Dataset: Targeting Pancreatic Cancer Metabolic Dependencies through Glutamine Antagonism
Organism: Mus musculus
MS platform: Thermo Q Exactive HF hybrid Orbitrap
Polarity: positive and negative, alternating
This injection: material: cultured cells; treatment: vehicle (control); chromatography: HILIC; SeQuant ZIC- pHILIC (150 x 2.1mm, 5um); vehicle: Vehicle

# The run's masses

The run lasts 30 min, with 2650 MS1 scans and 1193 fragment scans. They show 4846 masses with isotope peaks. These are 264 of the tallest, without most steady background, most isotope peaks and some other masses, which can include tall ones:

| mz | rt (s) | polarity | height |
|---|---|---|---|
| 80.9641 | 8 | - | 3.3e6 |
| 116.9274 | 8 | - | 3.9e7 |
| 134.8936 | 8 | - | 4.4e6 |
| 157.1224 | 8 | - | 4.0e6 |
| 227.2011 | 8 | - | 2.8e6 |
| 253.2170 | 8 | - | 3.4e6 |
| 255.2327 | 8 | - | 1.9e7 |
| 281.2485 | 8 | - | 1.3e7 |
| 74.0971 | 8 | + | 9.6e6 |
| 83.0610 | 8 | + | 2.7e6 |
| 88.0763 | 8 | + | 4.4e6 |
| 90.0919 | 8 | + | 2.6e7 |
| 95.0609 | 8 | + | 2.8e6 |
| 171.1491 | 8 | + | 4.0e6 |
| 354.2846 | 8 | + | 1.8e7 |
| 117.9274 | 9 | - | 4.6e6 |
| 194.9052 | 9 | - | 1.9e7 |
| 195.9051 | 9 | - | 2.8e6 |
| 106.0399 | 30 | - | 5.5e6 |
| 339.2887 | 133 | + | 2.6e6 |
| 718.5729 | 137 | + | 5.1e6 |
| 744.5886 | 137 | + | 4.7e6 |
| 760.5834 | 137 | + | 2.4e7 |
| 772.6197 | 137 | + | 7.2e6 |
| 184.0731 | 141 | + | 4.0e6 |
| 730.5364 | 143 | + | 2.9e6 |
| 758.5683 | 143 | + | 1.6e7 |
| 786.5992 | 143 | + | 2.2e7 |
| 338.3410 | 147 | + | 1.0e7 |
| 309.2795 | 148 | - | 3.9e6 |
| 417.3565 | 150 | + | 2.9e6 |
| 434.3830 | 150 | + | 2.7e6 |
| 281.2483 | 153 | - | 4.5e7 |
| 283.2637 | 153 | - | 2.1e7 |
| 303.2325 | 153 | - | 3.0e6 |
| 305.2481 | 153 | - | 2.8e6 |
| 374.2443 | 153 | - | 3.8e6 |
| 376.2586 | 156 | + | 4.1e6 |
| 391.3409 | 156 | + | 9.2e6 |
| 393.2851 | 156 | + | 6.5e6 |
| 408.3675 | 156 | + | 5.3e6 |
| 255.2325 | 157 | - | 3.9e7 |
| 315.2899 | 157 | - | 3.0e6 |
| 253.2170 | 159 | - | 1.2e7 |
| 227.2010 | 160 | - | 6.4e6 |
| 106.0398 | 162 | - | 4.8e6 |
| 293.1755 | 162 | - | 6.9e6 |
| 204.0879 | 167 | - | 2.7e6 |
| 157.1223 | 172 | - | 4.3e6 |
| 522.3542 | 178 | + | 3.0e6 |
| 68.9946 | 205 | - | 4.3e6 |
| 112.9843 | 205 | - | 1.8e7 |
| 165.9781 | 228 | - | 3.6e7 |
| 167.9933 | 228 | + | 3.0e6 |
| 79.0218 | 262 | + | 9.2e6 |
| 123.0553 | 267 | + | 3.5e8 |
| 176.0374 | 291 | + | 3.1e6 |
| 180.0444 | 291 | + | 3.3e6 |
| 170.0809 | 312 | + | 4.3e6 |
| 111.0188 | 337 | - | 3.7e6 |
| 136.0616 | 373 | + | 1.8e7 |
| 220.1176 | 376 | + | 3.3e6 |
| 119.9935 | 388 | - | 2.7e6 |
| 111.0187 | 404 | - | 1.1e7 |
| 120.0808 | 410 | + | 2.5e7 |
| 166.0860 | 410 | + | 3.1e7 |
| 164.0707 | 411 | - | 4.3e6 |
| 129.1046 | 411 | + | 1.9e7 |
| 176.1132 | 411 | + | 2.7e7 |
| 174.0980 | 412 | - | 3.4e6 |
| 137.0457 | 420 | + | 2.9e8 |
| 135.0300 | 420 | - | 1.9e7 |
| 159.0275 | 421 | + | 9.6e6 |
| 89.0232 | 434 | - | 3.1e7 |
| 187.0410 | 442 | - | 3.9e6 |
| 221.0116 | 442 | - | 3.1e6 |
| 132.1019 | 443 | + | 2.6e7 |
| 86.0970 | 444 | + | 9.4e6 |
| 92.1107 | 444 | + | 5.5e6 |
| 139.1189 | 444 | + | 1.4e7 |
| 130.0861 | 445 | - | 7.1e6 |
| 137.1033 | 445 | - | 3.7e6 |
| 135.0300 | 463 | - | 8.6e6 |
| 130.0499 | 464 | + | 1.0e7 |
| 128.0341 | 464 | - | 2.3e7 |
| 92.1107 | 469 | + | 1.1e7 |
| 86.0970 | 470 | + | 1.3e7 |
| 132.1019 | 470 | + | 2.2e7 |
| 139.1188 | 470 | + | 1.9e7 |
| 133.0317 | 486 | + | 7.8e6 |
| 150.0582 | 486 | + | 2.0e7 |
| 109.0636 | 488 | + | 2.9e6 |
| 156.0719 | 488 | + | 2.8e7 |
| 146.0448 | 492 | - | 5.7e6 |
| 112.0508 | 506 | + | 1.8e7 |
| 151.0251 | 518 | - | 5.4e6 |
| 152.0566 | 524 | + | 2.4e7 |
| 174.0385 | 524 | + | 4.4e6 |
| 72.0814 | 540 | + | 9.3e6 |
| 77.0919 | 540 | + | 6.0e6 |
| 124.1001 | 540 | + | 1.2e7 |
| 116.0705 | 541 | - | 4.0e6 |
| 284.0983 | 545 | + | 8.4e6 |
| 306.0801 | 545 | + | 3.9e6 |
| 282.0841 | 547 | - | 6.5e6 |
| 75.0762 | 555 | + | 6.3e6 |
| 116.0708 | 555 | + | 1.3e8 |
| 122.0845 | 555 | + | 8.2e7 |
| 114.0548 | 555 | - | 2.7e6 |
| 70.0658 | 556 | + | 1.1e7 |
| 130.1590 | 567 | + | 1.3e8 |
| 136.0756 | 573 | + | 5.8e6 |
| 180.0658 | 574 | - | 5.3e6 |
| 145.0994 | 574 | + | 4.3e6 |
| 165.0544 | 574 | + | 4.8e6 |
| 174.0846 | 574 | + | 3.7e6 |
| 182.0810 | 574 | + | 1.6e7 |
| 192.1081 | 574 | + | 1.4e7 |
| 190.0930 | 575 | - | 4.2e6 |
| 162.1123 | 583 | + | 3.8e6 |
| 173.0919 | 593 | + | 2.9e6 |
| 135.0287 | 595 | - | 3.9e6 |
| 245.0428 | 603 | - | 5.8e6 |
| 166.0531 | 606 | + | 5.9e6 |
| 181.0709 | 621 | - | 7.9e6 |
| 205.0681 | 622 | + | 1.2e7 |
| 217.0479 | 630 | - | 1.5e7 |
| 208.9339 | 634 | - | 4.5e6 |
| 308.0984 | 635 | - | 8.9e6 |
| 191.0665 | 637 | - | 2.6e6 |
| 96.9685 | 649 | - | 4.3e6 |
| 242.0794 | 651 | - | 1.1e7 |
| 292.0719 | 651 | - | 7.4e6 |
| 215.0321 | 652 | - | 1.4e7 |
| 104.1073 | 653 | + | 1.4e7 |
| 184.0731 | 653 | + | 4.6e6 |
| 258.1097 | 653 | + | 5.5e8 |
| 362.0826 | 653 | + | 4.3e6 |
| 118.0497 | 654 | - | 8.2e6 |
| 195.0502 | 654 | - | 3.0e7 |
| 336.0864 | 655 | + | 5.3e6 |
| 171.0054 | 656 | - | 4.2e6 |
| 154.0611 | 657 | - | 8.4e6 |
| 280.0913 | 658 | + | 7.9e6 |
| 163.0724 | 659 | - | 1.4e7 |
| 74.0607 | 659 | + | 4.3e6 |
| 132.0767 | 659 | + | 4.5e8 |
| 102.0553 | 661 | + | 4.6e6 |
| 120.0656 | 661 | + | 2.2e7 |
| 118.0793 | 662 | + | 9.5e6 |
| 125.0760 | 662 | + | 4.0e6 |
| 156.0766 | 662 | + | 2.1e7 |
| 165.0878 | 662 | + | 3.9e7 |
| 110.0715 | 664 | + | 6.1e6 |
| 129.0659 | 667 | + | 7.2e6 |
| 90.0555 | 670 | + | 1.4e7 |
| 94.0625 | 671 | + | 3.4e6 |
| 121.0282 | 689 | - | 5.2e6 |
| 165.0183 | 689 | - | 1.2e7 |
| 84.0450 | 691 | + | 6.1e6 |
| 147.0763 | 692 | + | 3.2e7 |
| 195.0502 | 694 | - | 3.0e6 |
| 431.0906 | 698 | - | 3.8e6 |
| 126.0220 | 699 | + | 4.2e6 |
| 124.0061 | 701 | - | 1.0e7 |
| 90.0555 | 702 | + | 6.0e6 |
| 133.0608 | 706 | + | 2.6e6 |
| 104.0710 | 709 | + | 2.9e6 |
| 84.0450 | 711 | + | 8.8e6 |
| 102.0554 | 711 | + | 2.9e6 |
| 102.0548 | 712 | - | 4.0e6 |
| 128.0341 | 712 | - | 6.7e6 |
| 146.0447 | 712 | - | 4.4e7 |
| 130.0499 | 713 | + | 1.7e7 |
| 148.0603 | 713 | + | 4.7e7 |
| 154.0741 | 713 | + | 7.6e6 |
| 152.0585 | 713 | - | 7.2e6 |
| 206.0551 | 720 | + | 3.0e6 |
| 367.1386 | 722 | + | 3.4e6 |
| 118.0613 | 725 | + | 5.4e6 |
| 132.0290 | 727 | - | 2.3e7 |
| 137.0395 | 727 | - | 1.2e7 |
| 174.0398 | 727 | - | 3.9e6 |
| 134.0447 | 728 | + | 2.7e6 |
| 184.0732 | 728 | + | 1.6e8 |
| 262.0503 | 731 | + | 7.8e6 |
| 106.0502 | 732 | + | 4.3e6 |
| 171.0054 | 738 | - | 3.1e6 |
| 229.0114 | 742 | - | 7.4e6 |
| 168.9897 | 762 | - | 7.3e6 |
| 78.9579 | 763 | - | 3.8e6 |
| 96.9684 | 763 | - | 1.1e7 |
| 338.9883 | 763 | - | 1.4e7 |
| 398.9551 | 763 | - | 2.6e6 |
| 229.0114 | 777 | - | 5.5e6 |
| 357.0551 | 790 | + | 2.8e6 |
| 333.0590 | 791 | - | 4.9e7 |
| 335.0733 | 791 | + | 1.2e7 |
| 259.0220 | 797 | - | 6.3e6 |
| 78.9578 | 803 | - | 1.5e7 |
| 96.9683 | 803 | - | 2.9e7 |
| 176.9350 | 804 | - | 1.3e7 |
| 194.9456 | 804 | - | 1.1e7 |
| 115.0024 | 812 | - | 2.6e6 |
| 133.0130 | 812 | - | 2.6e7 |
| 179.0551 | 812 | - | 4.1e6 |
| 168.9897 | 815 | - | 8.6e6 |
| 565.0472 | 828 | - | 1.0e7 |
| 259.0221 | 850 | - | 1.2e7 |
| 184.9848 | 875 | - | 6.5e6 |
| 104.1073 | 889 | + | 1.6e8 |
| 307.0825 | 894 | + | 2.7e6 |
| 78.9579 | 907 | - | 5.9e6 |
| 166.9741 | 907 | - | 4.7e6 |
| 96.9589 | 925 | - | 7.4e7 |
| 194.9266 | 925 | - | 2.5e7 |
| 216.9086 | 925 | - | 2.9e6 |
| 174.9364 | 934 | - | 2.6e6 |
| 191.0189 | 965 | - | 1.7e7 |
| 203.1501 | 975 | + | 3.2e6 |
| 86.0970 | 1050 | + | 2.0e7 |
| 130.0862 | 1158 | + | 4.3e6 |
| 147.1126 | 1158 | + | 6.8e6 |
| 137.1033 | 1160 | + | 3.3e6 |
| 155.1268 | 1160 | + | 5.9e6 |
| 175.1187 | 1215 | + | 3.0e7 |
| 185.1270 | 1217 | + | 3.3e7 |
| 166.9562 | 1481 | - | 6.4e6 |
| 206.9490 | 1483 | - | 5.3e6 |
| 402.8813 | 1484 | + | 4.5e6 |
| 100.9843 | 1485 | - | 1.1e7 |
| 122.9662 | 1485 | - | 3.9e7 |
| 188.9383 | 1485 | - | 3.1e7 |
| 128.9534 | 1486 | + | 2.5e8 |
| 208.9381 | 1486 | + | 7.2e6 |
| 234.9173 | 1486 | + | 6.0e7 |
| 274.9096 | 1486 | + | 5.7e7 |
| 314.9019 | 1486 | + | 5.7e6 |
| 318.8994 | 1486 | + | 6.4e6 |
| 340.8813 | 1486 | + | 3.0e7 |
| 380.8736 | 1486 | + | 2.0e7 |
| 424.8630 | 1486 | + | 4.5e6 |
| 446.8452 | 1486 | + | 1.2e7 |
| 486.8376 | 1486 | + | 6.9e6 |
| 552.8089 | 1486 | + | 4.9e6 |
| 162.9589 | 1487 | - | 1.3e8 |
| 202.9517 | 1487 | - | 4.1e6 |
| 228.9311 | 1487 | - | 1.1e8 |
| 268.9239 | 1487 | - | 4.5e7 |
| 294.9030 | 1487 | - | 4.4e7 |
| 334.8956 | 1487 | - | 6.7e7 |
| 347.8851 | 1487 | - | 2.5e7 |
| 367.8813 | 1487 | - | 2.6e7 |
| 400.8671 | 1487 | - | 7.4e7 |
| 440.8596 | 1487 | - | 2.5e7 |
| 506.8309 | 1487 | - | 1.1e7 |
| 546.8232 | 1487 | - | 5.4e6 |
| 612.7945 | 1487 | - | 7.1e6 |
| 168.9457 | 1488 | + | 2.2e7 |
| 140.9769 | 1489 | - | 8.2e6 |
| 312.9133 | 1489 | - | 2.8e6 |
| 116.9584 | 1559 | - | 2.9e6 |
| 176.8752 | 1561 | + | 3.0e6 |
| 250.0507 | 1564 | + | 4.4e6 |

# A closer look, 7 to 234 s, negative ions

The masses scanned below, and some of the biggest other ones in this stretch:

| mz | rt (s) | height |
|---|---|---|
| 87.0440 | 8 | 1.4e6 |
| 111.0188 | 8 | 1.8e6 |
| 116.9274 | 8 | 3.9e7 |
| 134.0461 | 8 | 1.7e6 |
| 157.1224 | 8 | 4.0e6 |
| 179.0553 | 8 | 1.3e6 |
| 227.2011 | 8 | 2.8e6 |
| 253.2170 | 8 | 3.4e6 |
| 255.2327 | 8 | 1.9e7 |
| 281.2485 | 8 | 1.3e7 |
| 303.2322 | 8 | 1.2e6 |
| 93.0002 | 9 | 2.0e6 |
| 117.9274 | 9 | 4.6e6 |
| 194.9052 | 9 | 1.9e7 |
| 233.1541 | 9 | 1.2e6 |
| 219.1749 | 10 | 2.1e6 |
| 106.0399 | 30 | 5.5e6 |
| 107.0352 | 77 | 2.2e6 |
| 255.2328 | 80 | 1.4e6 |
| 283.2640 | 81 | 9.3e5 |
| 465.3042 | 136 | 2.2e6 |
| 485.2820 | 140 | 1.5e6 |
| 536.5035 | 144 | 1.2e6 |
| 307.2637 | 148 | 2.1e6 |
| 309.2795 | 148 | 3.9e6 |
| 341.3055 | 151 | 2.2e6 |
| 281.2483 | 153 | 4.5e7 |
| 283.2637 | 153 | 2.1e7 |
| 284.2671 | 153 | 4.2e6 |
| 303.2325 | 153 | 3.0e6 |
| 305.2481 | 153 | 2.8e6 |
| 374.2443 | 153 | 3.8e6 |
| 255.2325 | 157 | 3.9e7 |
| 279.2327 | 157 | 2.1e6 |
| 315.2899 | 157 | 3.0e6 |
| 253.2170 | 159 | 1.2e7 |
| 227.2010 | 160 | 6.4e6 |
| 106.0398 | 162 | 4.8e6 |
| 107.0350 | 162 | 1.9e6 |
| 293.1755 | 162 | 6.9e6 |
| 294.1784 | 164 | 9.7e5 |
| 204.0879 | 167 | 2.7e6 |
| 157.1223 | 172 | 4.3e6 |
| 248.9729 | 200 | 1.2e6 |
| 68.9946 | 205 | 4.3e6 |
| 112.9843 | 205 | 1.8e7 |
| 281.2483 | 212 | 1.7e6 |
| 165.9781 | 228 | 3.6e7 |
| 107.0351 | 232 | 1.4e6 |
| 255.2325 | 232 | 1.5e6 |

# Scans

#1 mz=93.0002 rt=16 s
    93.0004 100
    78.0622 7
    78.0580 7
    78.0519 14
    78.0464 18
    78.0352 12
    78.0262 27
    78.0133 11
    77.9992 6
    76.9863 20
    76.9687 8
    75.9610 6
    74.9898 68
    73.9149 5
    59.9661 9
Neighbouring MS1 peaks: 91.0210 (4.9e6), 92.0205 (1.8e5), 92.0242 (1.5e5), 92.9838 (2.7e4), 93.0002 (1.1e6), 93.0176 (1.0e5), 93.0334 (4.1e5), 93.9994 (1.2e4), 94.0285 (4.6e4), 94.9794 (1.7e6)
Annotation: Mass differences fit H2O to 74.9898. No confident formula. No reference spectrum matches.

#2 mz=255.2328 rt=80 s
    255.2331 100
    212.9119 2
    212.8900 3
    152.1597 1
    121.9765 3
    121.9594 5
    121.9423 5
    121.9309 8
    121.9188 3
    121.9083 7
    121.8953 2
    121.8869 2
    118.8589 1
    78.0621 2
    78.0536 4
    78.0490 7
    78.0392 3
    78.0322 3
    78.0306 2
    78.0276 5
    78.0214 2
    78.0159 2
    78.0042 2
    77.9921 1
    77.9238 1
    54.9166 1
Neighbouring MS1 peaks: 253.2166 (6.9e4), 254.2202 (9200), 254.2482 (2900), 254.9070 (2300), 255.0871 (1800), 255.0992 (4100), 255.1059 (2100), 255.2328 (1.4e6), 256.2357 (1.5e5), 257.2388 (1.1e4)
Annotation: Likely formula C16H32O2 ([M-H]-, ion C16H31O2-).

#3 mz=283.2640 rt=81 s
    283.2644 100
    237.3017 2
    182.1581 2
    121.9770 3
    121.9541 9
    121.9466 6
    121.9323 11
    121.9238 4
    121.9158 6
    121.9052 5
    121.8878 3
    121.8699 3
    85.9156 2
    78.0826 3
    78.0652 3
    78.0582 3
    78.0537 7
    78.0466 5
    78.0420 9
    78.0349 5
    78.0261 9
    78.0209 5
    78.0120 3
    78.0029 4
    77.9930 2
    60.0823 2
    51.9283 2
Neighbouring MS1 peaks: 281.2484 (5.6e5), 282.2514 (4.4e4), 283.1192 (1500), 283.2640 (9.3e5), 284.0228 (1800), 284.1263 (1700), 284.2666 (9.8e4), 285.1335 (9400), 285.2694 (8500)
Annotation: Ion formula probably C18H35O2-.

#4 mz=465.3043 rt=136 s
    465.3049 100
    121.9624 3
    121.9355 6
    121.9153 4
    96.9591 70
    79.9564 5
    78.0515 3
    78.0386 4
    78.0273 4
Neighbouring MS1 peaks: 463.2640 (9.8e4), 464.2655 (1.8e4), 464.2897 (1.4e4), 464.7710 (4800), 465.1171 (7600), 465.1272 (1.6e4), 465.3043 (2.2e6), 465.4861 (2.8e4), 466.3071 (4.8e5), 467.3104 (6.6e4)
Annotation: Ion formula probably C27H45O4S-.

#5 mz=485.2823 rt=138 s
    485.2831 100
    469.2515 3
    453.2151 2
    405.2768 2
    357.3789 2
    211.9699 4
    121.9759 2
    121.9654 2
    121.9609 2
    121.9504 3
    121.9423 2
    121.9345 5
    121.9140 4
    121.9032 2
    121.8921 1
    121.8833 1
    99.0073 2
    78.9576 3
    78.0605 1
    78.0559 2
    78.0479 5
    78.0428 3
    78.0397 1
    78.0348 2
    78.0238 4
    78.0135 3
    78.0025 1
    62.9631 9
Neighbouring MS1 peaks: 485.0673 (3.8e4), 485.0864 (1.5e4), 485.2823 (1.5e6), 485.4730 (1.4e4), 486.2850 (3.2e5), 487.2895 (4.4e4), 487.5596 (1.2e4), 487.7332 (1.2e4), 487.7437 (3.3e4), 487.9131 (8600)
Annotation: Ion formula probably C29H42O4P-.

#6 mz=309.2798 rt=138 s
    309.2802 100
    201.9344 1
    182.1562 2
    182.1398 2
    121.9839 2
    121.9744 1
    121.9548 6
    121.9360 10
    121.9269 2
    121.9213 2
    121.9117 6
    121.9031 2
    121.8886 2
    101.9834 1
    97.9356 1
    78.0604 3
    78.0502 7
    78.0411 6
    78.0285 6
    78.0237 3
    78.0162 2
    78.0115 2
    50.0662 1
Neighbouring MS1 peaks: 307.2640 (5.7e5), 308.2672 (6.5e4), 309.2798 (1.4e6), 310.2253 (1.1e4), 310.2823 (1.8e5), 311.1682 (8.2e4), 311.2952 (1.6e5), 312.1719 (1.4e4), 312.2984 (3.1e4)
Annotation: Ion formula probably C20H37O2-. A better scan would help confirm this.

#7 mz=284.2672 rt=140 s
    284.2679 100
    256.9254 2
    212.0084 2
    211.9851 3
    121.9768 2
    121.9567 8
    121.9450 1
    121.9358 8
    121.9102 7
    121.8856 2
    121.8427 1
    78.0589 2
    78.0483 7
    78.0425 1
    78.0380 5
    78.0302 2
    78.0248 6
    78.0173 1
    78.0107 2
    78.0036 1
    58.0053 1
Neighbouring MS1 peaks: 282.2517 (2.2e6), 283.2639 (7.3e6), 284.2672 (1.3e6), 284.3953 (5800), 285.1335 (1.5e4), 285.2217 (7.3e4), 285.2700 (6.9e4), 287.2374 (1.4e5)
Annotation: Ion formula probably C18H35O2-. What was isolated is the M+1 isotope of that ion.

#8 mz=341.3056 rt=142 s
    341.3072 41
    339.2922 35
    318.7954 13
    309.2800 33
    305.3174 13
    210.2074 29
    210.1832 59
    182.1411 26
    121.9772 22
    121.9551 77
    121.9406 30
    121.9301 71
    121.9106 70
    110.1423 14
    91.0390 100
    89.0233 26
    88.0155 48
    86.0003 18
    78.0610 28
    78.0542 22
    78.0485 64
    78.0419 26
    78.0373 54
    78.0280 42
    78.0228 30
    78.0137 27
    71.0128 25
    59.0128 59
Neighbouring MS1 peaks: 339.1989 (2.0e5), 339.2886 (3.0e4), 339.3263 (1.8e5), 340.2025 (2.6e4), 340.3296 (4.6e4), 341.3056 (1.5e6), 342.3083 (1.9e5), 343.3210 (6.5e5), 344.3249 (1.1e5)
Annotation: The ion is C21H41O3-. A better scan would help confirm this. Some main peaks are unassigned, so the spectrum may be mixed.

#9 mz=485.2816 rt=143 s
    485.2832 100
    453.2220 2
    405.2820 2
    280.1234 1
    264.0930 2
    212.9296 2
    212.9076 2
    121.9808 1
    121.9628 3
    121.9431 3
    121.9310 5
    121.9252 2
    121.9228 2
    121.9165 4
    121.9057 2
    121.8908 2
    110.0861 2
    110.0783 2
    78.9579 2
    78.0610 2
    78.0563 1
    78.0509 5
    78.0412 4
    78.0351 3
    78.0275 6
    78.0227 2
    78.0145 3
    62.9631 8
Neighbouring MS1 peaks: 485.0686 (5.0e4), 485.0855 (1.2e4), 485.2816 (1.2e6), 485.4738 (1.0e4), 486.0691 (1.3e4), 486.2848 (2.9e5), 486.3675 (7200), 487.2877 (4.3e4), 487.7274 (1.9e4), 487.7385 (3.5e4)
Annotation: Ion formula probably C29H42O4P-.

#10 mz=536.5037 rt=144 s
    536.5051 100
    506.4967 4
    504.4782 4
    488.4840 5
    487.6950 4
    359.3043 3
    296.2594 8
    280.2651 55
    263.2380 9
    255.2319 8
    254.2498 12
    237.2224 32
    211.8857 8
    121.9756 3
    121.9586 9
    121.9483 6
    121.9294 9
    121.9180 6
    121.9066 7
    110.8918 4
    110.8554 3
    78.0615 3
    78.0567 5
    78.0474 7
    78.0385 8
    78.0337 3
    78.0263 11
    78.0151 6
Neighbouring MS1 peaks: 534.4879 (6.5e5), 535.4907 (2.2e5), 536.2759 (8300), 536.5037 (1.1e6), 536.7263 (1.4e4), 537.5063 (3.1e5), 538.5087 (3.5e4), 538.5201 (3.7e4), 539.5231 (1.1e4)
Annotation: The ion is C34H66NO3-. A better scan would help confirm this.

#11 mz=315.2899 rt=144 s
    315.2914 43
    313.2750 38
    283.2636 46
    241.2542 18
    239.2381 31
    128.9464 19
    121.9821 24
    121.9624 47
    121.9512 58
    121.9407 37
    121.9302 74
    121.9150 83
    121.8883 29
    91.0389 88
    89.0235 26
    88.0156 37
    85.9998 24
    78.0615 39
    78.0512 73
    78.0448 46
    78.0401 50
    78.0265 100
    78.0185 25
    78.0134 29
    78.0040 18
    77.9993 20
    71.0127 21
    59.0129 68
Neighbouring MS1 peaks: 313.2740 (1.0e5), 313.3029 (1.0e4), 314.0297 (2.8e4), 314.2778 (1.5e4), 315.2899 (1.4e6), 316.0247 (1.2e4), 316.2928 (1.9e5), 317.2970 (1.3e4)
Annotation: The ion is C19H39O3-. Some main peaks are unassigned, so the spectrum may be mixed.

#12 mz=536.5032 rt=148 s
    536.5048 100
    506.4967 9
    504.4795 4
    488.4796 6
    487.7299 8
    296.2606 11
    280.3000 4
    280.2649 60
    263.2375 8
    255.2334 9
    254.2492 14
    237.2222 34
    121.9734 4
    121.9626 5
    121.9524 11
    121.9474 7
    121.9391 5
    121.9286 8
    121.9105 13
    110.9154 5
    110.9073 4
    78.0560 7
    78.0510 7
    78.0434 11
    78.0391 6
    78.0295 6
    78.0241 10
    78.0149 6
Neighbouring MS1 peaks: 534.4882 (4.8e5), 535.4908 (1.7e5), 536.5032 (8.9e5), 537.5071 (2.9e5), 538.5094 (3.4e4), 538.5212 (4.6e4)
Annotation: Mass differences fit CH2O to 506.4967. The ion is C34H66NO3-. A better scan would help confirm this.

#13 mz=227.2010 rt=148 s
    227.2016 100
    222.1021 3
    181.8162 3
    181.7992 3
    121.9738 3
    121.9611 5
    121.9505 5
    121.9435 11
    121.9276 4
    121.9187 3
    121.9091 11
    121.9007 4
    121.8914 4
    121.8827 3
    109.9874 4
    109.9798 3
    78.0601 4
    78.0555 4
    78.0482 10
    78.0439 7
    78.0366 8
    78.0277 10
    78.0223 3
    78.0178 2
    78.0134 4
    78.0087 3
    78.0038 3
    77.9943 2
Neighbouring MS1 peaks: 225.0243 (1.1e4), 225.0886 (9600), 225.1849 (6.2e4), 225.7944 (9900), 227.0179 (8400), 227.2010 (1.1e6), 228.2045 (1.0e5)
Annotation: Ion formula probably C14H27O2-.

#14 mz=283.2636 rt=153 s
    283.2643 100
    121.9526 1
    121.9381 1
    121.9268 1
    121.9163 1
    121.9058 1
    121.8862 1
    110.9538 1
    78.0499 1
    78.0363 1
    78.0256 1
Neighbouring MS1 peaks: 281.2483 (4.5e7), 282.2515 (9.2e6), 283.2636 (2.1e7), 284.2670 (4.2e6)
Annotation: Ion formula probably C18H35O2-.

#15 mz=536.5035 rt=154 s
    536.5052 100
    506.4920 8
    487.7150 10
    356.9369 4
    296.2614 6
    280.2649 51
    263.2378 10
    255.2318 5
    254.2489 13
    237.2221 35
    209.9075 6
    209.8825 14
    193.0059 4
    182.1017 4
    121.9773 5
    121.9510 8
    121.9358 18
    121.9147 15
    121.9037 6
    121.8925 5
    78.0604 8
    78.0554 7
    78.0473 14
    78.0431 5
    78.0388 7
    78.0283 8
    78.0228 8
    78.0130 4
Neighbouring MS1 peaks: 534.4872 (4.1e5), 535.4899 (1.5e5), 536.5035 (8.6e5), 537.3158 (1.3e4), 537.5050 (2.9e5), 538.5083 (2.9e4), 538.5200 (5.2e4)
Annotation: The ion is C34H66NO3-. A better scan would help confirm this.

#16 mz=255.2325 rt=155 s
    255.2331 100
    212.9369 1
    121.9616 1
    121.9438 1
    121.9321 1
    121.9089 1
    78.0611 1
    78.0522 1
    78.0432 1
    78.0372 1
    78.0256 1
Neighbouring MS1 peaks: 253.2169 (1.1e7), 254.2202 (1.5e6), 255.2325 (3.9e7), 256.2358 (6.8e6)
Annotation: Ion formula probably C16H31O2-.

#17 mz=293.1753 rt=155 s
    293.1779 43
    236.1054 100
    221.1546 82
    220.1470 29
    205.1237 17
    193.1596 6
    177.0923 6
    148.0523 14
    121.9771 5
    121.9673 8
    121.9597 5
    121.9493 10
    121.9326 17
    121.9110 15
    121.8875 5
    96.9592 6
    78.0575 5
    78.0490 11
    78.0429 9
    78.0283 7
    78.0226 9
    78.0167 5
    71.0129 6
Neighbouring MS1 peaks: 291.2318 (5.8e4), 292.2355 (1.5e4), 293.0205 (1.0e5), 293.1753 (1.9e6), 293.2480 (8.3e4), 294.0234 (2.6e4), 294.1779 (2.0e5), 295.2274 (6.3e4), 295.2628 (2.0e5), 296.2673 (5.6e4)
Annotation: The ion is C17H25O4-.

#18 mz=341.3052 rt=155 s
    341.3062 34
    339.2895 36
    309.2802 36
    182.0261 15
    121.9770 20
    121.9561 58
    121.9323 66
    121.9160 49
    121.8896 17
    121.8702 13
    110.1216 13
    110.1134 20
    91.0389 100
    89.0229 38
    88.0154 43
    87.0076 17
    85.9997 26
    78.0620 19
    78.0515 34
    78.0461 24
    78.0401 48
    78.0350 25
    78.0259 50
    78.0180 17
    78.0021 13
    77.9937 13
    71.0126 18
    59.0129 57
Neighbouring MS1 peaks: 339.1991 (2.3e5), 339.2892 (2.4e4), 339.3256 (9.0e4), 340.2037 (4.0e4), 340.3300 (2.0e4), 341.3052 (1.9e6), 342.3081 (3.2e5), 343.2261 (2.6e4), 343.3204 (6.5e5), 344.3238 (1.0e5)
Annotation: Mass differences fit CH4O to 309.2802. The ion is C21H41O3-. A better scan would help confirm this. Some main peaks are unassigned, so the spectrum may be mixed.

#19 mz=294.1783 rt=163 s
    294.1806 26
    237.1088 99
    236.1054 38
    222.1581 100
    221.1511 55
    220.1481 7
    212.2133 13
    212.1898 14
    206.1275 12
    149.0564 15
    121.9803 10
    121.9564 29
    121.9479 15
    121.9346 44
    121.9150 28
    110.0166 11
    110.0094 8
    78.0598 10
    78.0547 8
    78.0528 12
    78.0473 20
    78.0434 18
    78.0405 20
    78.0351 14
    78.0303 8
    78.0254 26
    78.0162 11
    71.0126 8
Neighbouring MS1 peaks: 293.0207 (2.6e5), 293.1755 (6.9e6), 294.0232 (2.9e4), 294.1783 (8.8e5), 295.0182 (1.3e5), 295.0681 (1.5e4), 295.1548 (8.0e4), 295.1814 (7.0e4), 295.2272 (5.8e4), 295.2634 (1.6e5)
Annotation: The ion is C17H25O4-. What was isolated is the M+1 isotope of that ion.

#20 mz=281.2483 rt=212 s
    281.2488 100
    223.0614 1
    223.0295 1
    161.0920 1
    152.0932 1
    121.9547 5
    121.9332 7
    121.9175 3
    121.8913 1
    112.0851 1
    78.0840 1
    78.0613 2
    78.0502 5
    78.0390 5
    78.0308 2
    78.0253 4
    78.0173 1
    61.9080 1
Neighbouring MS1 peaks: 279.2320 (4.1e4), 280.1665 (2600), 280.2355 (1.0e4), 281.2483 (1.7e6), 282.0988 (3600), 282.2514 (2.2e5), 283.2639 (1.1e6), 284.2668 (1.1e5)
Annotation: Ion formula probably C18H33O2-.

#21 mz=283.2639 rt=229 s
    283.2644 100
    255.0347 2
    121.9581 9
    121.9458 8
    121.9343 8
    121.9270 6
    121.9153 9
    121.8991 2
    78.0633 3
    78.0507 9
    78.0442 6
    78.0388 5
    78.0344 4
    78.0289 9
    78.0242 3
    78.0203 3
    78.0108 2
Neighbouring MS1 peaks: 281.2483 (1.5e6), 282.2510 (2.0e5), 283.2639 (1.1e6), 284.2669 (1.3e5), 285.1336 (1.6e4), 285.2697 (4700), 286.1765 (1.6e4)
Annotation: Ion formula probably C18H35O2-.

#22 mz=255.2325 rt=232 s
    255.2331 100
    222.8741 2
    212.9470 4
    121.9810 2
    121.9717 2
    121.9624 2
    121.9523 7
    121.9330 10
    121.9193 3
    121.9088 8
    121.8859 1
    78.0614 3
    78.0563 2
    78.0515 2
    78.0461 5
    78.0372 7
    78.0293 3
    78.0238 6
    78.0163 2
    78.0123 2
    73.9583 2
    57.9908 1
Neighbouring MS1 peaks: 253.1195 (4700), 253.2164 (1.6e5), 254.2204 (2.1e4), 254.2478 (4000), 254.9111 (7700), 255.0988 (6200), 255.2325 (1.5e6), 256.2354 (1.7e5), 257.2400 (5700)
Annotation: Ion formula probably C16H31O2-. A better scan would help confirm this.

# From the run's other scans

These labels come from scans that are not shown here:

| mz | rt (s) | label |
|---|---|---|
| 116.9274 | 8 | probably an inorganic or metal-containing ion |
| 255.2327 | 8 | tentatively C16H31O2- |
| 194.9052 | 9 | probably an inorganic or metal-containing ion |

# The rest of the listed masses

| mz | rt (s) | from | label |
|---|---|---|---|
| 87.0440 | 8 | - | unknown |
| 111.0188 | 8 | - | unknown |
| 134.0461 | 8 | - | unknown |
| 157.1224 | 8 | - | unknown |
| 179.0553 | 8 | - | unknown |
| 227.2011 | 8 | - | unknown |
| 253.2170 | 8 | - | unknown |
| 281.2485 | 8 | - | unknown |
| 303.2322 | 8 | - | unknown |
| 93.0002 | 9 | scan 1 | unknown |
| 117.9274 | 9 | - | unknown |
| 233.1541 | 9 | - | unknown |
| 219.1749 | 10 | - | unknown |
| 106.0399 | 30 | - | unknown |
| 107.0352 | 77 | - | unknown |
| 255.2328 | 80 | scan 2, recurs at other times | probably C16H32O2 [M-H]- (perhaps background, or a peak's tail) |
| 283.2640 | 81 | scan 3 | tentatively C18H35O2- |
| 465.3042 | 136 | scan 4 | tentatively C27H45O4S- |
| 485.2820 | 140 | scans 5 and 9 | tentatively C29H42O4P- |
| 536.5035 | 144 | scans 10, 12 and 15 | probably C34H66NO3- |
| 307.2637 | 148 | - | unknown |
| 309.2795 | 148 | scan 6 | tentatively C20H37O2- |
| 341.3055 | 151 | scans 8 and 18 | probably C21H41O3- (the spectrum may be mixed) |
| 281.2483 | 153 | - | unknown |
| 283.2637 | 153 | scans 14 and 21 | tentatively C18H35O2- |
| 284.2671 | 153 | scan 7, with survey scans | probably an isotope peak of 283.2637 |
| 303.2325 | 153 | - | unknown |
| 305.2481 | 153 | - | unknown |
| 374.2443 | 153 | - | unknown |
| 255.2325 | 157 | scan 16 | tentatively C16H31O2- |
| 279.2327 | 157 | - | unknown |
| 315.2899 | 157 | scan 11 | probably C19H39O3- (the spectrum may be mixed) |
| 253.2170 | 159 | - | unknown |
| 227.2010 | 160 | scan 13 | tentatively C14H27O2- |
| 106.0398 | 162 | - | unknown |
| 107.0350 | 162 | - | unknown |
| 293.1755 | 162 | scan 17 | probably C17H25O4- |
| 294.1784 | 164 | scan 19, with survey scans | probably an isotope peak of 293.1755 |
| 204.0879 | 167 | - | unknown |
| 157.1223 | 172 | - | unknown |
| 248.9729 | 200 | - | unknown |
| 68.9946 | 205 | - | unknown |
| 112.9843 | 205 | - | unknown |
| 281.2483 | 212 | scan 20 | tentatively C18H33O2- |
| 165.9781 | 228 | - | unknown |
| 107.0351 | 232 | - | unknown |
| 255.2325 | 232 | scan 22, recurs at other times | tentatively C16H31O2- (perhaps background, or a peak's tail) |